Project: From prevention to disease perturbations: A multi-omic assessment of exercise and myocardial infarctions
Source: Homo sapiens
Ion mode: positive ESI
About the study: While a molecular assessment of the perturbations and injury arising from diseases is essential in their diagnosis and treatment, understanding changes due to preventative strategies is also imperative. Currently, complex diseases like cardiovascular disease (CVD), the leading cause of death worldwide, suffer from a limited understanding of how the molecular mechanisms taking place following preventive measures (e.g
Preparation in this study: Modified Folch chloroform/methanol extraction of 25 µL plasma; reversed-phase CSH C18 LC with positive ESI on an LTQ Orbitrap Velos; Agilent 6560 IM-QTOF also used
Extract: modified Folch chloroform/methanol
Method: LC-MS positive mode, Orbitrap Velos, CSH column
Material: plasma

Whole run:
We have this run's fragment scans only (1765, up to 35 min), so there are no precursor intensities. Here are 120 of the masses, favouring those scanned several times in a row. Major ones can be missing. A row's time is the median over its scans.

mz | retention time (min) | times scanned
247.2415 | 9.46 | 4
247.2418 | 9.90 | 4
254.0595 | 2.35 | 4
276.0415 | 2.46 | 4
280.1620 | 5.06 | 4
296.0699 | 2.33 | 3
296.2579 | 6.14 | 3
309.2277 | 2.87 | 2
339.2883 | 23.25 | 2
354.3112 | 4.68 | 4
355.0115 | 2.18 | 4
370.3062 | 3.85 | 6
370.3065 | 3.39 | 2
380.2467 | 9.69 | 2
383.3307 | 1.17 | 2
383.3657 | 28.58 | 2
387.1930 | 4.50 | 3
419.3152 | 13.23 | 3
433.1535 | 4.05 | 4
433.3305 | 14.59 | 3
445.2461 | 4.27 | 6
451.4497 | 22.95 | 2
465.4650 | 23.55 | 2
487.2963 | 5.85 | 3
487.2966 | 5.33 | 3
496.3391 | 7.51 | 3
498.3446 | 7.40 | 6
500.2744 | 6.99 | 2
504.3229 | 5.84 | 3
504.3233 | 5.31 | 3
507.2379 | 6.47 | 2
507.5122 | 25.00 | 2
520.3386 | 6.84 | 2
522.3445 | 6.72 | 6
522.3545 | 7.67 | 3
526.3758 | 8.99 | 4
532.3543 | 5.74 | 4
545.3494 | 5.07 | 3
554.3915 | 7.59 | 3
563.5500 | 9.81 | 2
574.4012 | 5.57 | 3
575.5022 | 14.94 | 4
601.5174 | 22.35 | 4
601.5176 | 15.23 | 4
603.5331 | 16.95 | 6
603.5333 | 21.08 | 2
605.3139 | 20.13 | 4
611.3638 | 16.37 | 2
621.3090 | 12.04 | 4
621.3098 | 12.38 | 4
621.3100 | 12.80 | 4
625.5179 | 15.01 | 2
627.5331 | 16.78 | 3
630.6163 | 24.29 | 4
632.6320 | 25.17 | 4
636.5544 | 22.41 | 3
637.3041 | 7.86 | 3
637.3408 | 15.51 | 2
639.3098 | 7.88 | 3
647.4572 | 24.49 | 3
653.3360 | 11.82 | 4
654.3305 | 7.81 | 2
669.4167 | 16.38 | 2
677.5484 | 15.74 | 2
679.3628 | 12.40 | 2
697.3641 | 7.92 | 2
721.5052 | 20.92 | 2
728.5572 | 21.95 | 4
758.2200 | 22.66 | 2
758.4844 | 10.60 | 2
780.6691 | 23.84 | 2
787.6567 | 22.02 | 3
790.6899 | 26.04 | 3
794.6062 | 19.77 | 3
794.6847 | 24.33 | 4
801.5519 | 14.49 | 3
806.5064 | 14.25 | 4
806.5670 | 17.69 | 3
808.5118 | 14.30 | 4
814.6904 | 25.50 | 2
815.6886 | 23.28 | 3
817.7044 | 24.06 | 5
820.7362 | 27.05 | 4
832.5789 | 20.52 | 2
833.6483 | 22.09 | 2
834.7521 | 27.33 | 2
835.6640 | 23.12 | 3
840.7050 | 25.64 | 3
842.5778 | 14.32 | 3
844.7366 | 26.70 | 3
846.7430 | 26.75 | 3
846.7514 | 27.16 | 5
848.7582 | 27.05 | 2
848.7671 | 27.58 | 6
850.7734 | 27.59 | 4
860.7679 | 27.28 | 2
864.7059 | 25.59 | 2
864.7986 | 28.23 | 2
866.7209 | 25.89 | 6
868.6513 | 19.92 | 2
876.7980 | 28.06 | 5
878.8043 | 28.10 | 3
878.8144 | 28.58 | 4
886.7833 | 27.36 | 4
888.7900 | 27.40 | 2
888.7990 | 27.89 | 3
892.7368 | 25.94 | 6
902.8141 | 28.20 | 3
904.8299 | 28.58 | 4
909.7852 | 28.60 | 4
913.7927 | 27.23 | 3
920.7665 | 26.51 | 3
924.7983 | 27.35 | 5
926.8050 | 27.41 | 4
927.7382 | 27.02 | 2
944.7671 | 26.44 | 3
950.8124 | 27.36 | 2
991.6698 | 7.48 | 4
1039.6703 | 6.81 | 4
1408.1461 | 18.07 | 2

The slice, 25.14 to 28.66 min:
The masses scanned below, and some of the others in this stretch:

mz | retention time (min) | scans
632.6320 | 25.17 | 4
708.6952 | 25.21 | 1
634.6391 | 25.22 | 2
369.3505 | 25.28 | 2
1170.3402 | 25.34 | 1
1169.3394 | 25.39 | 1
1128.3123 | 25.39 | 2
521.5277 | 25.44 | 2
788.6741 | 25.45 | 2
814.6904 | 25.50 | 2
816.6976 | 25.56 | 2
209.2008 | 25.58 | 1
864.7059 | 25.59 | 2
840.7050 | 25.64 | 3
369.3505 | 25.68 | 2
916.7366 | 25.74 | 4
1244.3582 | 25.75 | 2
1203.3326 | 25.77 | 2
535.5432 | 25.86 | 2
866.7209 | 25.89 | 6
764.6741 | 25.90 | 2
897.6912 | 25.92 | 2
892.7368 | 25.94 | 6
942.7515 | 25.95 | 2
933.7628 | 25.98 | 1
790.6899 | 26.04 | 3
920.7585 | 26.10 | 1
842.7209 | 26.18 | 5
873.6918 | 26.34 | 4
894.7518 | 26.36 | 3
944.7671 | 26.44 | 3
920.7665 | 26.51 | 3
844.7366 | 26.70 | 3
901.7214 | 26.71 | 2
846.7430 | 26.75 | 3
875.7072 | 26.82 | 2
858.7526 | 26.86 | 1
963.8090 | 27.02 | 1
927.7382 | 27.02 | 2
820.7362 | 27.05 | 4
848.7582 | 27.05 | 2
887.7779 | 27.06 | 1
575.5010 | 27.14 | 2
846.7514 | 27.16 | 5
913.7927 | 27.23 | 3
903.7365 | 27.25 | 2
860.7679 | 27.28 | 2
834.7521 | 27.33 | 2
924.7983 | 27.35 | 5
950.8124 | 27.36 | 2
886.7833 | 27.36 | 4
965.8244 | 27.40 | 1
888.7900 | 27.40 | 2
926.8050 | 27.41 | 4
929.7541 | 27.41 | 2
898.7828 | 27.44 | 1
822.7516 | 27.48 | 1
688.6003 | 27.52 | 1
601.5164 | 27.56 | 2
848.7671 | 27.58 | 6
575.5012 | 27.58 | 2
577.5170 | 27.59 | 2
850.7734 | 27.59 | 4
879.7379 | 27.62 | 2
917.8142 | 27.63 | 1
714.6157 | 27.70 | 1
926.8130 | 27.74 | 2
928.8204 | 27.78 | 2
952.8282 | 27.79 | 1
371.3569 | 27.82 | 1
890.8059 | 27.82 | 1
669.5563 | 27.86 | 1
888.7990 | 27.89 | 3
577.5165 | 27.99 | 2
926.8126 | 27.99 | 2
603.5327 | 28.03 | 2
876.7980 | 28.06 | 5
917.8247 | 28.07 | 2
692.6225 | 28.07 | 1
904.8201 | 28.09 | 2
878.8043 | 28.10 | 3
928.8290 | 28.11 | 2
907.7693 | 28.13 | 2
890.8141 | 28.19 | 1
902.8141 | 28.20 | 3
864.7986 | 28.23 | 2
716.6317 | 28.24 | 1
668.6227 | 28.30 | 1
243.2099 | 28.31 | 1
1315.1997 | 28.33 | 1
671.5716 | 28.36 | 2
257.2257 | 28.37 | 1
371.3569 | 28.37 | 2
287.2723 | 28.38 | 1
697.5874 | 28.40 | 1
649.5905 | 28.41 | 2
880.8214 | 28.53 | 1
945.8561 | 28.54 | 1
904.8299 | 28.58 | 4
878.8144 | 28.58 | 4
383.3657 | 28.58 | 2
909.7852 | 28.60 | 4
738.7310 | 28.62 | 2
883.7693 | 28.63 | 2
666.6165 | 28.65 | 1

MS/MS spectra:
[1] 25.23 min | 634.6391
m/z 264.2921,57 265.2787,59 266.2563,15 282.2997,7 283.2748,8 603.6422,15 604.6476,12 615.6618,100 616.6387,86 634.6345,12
Tentative composition C42H82NO2+. What was isolated is the M+2 isotope of that ion.

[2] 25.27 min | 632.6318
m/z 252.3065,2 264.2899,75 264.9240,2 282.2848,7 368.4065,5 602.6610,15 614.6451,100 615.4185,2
Ion formula C42H82NO2+; adduct and structure open. A better scan would help confirm this. Some main peaks are unassigned, so the spectrum may be mixed.

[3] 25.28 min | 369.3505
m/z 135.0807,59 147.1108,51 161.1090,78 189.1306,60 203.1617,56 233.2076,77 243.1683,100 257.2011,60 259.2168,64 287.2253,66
Tentative composition C27H45+. A better scan would help confirm this. Some main peaks are unassigned, so the spectrum may be mixed.

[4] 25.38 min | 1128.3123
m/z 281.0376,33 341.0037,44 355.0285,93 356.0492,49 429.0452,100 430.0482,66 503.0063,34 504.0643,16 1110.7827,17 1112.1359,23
Likely siloxane background ion. A better scan would help confirm this. Confidence 0.93.

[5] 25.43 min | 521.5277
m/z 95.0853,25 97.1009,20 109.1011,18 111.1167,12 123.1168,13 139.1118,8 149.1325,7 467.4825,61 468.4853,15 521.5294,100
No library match. Formula candidates: C35H69O2+, score 0.86. If C35H69O2+: assigned ions: 467.4825 C31H63O2+, 149.1325 C11H17+, 139.1118 C9H15O+, 123.1168 C9H15+, 111.1167 C8H15+, 109.1011 C8H13+, 97.1009 C7H13+, 95.0853 C7H11+.

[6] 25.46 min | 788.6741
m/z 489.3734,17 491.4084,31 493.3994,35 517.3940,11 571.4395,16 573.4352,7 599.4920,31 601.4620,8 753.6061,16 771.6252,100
Ion formula C49H90NO6+; adduct and structure open. Some main peaks are unassigned, so the spectrum may be mixed.

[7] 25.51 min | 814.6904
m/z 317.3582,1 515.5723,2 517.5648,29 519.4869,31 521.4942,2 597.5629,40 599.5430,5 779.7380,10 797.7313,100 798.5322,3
Ion formula C51H92NO6+; adduct and structure open. A better scan would help confirm this. Some main peaks are unassigned, so the spectrum may be mixed.

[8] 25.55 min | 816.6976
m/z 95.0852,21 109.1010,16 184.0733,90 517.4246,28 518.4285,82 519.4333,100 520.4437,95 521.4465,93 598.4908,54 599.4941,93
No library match. No formula scored well. Low-mass fragments fit 109.1010 C8H13+, 95.0852 C7H11+.

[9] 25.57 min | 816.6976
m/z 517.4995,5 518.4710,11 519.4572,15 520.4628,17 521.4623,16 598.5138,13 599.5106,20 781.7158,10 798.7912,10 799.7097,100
Tentative composition C51H92NO6+. What was isolated is the M+2 isotope of that ion.

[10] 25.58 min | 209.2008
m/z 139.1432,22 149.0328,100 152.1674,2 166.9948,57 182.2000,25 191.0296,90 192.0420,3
Ion formula C13H25N2+; adduct and structure open. A better scan would help confirm this. Some main peaks are unassigned, so the spectrum may be mixed.

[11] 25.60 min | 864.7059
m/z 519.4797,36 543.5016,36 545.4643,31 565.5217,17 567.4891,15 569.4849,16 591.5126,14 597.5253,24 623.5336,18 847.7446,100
Tentative composition C55H94NO6+.

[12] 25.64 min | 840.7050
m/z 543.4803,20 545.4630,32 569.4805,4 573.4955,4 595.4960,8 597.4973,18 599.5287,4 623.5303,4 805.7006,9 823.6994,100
Tentative composition C53H94NO6+. A better scan would help confirm this.

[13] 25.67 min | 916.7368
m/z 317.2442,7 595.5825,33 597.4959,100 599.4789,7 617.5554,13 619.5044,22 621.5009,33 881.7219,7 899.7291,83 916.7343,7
Tentative composition C59H98NO6+. Confidence 0.76. Likely class: Glycerolipids.
Annotated peaks:
  916.7343 C59H98NO6+ (precursor)
  599.4789 C42H63O2+
  595.5825 C42H75O+

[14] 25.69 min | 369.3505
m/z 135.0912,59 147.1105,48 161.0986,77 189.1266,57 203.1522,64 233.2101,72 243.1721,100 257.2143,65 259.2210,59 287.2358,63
Ion formula C27H45+; adduct and structure open. A better scan would help confirm this. Some main peaks are unassigned, so the spectrum may be mixed.

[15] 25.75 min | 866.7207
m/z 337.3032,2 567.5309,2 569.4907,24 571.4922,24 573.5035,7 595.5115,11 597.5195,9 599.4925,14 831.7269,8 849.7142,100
Tentative composition C55H96NO6+.

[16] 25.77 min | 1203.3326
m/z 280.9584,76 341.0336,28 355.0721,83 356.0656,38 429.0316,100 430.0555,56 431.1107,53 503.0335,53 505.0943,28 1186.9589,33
Likely siloxane background ion. A better scan would help confirm this. Confidence 0.93.

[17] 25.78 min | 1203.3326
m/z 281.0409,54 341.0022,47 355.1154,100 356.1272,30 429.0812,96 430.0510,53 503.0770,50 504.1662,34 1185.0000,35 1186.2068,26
Likely siloxane background ion. A better scan would help confirm this. Confidence 0.93.

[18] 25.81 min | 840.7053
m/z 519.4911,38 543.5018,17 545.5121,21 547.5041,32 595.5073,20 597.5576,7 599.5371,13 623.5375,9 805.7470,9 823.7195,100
Tentative composition C53H94NO6+.

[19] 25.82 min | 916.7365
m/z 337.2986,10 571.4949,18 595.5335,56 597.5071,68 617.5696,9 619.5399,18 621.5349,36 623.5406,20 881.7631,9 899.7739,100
Tentative composition C59H98NO6+. Confidence 0.79. Likely class: Glycerolipids.
Annotated peaks:
  623.5406 C42H71O3+
  621.5349 C38H71NO5+•
  617.5696 C37H77O6+
  597.5071 C36H69O6+
  595.5335 C40H69NO2+•
  571.4949 C34H67O6+

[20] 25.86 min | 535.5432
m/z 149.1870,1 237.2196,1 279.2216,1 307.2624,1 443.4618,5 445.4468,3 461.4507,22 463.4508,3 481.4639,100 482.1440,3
Tentative composition C36H71O2+. A better scan would help confirm this. Some main peaks are unassigned, so the spectrum may be mixed.

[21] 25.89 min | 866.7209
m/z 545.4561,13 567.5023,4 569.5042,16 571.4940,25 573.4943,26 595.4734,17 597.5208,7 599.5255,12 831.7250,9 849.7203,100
Ion formula C55H96NO6+; adduct and structure open. Confidence 0.98. Likely class: Glycerolipids. A better scan would help confirm this.
Annotated peaks:
  849.7203 C55H95NO5+•
  599.5255 C36H71O6+
  597.5208 C40H69O3+
  595.4734 C39H63O4+
  571.4940 C34H67O6+
  545.4561 C35H61O4+

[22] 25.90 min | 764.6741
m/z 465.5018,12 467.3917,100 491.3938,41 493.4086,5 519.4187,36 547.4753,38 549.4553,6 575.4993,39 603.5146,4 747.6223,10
Ion formula C47H90NO6+; adduct and structure open. Some main peaks are unassigned, so the spectrum may be mixed.

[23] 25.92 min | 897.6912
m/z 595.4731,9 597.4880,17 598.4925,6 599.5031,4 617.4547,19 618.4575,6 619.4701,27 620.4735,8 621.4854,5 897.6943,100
Tentative composition C57H94NaO6+.
Annotated peaks:
  897.6943 C57H94NaO6+ (precursor)
  595.4731 C39H63O4+

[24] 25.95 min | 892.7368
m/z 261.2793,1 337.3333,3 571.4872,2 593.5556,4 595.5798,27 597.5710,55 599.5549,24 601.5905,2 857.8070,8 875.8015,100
Tentative composition C57H98NO6+. Confidence 0.80.
Annotated peaks:
  599.5549 C44H71+
  595.5798 C42H75O+

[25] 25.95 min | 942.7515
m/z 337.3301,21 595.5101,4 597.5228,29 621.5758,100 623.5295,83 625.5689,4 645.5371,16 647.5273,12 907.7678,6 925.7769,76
Tentative composition C61H100NO6+. A better scan would help confirm this.

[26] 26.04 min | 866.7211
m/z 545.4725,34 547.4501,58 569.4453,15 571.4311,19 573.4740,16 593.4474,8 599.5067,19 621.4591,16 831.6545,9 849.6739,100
Tentative composition C55H96NO6+.

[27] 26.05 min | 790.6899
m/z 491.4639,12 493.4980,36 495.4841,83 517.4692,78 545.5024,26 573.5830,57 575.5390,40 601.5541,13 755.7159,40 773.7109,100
Tentative composition C49H92NO6+. Confidence 0.56.
Annotated peaks:
  601.5541 C40H73O3+ (loss of C9H19NO3)
  575.5390 C38H71O3+
  493.4980 C33H65O2+

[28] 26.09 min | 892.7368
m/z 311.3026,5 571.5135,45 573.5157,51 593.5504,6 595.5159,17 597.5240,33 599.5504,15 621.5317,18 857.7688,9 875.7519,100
Tentative composition C57H98NO6+.

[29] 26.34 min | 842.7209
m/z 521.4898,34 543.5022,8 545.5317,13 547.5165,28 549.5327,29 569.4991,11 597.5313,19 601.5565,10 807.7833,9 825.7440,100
Tentative composition C53H96NO6+.

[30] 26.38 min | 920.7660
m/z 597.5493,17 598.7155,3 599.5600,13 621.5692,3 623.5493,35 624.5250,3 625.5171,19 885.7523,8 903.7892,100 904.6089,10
Tentative composition C59H102NO6+. A better scan would help confirm this. Some main peaks are unassigned, so the spectrum may be mixed.

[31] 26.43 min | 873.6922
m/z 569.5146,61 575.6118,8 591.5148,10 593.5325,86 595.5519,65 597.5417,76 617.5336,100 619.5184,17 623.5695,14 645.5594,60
Ion formula C55H94NaO6+; adduct and structure open. A better scan would help confirm this.

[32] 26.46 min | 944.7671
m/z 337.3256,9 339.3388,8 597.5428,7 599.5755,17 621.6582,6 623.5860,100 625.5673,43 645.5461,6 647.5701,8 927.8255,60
Tentative composition C61H102NO6+. A better scan would help confirm this. Confidence 0.80.
Annotated peaks:
  645.5461 C41H73O5+
  625.5673 C46H73+
  599.5755 C41H75O2+
  597.5428 C37H73O5+

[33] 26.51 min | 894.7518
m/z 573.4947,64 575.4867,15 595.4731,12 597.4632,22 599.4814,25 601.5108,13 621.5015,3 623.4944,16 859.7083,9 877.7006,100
Ion formula C57H100NO6+; adduct and structure open. Some main peaks are unassigned, so the spectrum may be mixed.

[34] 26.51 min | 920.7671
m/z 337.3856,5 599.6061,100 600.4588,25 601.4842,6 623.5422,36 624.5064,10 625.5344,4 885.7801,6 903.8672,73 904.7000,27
Tentative composition C59H102NO6+.

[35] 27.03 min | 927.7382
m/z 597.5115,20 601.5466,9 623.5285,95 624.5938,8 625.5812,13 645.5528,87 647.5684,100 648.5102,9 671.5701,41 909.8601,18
Ion formula C59H100NaO6+; adduct and structure open. A better scan would help confirm this.

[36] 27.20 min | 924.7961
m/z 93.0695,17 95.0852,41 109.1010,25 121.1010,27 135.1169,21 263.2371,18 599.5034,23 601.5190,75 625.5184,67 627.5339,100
[M+NH4]+ of TG 56:6, C59H102O6 (rule-based lipid annotation). Sum composition; the individual chains are not resolved.
Annotated peaks:
  627.5339 C41H71O4+
  625.5184 C41H69O4+
  601.5190 C39H69O4+
  599.5034 C39H67O4+
  263.2371 C18H31O+
  135.1169 C10H15+
  121.1010 C9H13+
  109.1010 C8H13+
  95.0852 C7H11+
  93.0695 C7H9+

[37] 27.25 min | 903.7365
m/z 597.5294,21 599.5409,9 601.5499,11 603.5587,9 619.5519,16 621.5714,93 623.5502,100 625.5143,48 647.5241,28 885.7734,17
Likely formula C57H100O6 ([M+Na]+, ion C57H100NaO6+). Confidence 0.92. Likely class: Glycerolipids. A better scan would help confirm this.
Annotated peaks:
  625.5143 C39H70NaO4+
  601.5499 C38H74NaO3+
  599.5409 C40H71O3+

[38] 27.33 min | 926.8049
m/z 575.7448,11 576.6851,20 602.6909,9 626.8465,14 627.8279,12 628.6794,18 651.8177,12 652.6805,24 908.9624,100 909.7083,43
Tentative composition C59H106NO6+. What was isolated is the M+2 isotope of that ion.

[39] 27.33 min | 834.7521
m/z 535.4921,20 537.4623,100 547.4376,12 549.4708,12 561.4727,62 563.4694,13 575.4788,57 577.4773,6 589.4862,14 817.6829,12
Ion formula C52H100NO6+; adduct and structure open. A better scan would help confirm this. Some main peaks are unassigned, so the spectrum may be mixed.

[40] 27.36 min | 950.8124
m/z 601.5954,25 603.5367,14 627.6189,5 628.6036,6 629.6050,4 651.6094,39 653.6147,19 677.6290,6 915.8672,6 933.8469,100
Tentative composition C61H108NO6+. A better scan would help confirm this. Some main peaks are unassigned, so the spectrum may be mixed.

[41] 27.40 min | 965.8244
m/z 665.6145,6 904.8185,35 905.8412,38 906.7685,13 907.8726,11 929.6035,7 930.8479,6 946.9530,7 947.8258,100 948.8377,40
Tentative composition C61H109N2O6+. This ion alone may not settle the call.

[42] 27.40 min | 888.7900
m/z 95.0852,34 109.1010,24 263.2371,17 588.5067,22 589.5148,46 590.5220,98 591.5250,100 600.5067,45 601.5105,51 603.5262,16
Ion formula C56H104NO6+; adduct and structure open. What was isolated is the M+2 isotope of that ion.

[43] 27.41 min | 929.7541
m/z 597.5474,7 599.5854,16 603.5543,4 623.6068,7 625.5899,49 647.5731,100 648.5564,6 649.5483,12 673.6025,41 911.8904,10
This mass peaks at the same time as that of scan 36, and the two masses fit one molecule, C59H102O6, as [M+NH4]+ there and [M+Na]+ here. So this ion is probably C59H102NaO6+.
Annotated peaks:
  623.6068 C42H80NaO+
  603.5543 C36H75O6+
  597.5474 C37H73O5+

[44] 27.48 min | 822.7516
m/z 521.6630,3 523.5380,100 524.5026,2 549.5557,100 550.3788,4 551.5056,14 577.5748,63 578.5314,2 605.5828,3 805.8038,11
Tentative composition C51H100NO6+. A better scan would help confirm this.

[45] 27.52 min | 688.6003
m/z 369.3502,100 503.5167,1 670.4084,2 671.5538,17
A weak lead: CE 20:5, C47H74O2, [M+NH4]+. Confidence 0.65.
Annotated peaks:
  369.3502 C27H45+

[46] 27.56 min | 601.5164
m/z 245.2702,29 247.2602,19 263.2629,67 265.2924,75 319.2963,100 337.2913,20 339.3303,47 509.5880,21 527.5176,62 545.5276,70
Tentative composition C39H69O4+. A better scan would help confirm this. Some main peaks are unassigned, so the spectrum may be mixed.

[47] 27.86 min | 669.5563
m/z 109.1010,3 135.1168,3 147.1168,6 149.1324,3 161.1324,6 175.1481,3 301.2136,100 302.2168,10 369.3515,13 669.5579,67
A weak lead: CE 18:3, C45H74O2, [M+Na]+. Confidence 0.55.
Annotated peaks:
  669.5579 C45H74NaO2+ (precursor)
  369.3515 C27H45+
  301.2136 C18H30NaO2+
  161.1324 C12H17+
  147.1168 C11H15+

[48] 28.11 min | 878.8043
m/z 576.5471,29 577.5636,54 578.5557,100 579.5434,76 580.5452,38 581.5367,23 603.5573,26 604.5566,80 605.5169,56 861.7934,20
Ion formula C55H106NO6+; adduct and structure open. What was isolated is the M+2 isotope of that ion.

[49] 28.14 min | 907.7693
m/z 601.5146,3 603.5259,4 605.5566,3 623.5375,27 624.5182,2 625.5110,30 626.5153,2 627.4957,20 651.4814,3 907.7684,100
Tentative composition C57H104NaO6+. Confidence 0.76. Likely class: Glycerolipids.
Annotated peaks:
  907.7684 C57H104NaO6+ (precursor)
  601.5146 C37H70NaO4+

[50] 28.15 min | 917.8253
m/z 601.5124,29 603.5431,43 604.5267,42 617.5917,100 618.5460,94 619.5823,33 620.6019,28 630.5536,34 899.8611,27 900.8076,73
Tentative composition C57H109N2O6+. Confidence 0.78.
Annotated peaks:
  618.5460 C39H72NO4+
  604.5267 C38H70NO4+
  601.5124 C34H69N2O6+

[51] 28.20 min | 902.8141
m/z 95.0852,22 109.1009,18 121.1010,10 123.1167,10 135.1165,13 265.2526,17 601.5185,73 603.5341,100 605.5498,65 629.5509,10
[M+NH4]+ of TG 54:3, C57H104O6 (rule-based lipid annotation).
Annotated peaks:
  629.5509 C41H73O4+
  605.5498 C39H73O4+
  603.5341 C39H71O4+
  601.5185 C39H69O4+
  265.2526 C18H33O+
  135.1165 C10H15+
  123.1167 C9H15+
  121.1010 C9H13+
  109.1009 C8H13+
  95.0852 C7H11+

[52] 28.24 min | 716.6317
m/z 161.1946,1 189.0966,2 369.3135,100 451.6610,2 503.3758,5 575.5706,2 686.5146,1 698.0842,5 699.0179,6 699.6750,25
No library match. Formula candidates: C49H82NO2+, score 0.29.

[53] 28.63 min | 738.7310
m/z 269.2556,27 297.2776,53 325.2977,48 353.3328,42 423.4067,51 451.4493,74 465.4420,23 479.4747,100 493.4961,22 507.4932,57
Tentative composition C47H96NO4+. Some main peaks are unassigned, so the spectrum may be mixed.

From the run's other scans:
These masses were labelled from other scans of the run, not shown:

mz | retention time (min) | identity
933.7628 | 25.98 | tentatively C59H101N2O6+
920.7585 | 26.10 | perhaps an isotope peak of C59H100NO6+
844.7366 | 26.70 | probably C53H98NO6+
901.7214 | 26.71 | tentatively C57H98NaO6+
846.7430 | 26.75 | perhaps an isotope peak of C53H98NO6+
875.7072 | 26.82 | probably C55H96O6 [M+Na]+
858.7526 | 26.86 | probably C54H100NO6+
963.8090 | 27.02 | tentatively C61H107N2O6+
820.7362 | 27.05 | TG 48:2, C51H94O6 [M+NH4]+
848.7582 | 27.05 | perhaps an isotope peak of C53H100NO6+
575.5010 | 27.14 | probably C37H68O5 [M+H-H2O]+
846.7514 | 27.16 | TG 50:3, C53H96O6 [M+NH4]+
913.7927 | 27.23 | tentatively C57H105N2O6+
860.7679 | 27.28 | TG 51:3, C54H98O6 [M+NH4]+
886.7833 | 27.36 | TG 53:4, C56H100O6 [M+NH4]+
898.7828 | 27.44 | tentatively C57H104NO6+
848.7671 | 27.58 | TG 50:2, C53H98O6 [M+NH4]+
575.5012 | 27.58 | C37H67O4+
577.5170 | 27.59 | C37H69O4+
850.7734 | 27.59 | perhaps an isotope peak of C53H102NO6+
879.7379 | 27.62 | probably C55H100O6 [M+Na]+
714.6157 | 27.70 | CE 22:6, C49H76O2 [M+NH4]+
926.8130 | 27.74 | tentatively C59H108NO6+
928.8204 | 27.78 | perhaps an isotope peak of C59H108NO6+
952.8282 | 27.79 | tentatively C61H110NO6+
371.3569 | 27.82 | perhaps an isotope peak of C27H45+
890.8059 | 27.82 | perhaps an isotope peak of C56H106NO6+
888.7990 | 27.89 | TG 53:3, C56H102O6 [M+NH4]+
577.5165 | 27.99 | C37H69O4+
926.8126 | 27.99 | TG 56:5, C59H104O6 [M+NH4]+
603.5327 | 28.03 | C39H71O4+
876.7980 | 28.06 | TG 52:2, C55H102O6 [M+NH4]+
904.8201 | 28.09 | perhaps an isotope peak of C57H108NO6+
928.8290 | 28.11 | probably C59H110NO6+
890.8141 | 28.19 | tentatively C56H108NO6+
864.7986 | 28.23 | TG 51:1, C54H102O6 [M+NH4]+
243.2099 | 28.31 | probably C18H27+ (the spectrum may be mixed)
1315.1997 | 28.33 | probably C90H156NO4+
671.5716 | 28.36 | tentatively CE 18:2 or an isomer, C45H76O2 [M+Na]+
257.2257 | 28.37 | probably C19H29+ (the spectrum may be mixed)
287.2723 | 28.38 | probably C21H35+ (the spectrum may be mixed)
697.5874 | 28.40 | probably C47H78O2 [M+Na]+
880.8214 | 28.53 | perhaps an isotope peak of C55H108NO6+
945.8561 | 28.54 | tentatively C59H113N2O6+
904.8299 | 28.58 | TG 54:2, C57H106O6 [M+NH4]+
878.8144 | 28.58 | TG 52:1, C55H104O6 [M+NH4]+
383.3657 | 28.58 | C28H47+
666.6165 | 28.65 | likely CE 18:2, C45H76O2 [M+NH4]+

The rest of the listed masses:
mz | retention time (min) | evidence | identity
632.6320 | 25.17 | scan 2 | probably C42H82NO2+ (the spectrum may be mixed)
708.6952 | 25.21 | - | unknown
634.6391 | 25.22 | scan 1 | perhaps an isotope peak of C42H82NO2+
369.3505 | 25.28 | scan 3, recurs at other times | tentatively C27H45+ (the spectrum may be mixed) (perhaps background, or a peak's tail)
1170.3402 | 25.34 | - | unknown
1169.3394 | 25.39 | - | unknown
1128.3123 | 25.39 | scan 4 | probably a siloxane background ion
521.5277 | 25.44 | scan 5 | unknown
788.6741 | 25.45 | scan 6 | probably C49H90NO6+ (the spectrum may be mixed)
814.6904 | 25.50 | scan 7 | probably C51H92NO6+ (the spectrum may be mixed)
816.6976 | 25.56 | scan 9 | perhaps an isotope peak of C51H92NO6+
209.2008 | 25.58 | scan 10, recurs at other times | probably C13H25N2+ (the spectrum may be mixed) (perhaps background, or a peak's tail)
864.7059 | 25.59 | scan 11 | tentatively C55H94NO6+
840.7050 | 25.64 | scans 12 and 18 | tentatively C53H94NO6+
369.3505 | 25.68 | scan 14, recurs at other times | probably C27H45+ (the spectrum may be mixed) (perhaps background, or a peak's tail)
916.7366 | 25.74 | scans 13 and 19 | tentatively C59H98NO6+
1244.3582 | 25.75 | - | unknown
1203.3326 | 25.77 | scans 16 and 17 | probably a siloxane background ion
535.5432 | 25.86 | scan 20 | tentatively C36H71O2+ (the spectrum may be mixed)
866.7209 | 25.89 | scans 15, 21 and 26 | tentatively C55H96NO6+
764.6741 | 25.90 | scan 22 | probably C47H90NO6+ (the spectrum may be mixed)
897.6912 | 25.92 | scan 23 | tentatively C57H94NaO6+
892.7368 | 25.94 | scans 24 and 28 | tentatively C57H98NO6+
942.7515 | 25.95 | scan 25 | tentatively C61H100NO6+
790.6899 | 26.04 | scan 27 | tentatively C49H92NO6+
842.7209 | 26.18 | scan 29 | tentatively C53H96NO6+
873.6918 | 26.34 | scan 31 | probably C55H94NaO6+
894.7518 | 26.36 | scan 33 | probably C57H100NO6+ (the spectrum may be mixed)
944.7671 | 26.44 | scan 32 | tentatively C61H102NO6+
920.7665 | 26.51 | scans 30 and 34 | tentatively C59H102NO6+ (the spectrum may be mixed)
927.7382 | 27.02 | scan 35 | probably C59H100NaO6+
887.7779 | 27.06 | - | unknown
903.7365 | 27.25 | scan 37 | probably C57H100O6 [M+Na]+
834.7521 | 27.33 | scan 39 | probably C52H100NO6+ (the spectrum may be mixed)
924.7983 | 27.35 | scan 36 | TG 56:6, C59H102O6 [M+NH4]+
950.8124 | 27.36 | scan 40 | tentatively C61H108NO6+ (the spectrum may be mixed)
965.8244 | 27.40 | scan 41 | tentatively C61H109N2O6+
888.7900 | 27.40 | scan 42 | perhaps an isotope peak of C56H104NO6+
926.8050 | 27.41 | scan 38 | perhaps an isotope peak of C59H106NO6+
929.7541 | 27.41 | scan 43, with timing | probably [M+Na]+ of the molecule that gives 924.7983 (TG 56:6)
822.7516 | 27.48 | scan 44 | tentatively C51H100NO6+
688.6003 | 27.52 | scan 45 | tentatively CE 20:5, C47H74O2 [M+NH4]+
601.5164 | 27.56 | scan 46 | tentatively C39H69O4+ (the spectrum may be mixed)
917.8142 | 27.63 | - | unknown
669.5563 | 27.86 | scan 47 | tentatively CE 18:3, C45H74O2 [M+Na]+
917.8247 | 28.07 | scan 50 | tentatively C57H109N2O6+
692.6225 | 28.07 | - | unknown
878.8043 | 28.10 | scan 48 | perhaps an isotope peak of C55H106NO6+
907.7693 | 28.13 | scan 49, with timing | probably [M+Na]+ of the molecule that gives 902.8141 (TG 54:3)
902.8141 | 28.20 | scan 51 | TG 54:3, C57H104O6 [M+NH4]+
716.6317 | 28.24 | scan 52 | unknown
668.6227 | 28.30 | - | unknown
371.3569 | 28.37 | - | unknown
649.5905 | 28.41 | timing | probably [M+H]+ of the molecule that gives 671.5716 (tentatively CE 18:2 or an isomer)
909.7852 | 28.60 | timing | probably [M+Na]+ of the molecule that gives 904.8299 (TG 54:2)
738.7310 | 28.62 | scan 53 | tentatively C47H96NO4+ (the spectrum may be mixed)
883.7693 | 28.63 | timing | probably [M+Na]+ of the molecule that gives 878.8144 (TG 52:1)

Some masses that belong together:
- At 27.35 min, 2 masses probably come from one molecule, TG 56:6 (C59H102O6): 924.7983 [M+NH4]+ and 929.7541 [M+Na]+.
- At 28.20 min, 2 masses probably come from one molecule, TG 54:3 (C57H104O6): 902.8141 [M+NH4]+ and 907.7693 [M+Na]+.
- At 28.36 min, 2 masses probably come from one molecule, tentatively CE 18:2 or an isomer (C45H76O2): 671.5716 [M+Na]+ and 649.5905 [M+H]+.
- At 28.58 min, 2 masses probably come from one molecule, TG 54:2 (C57H106O6): 904.8299 [M+NH4]+ and 909.7852 [M+Na]+.
- At 28.58 min, 2 masses probably come from one molecule, TG 52:1 (C55H104O6): 878.8144 [M+NH4]+ and 883.7693 [M+Na]+.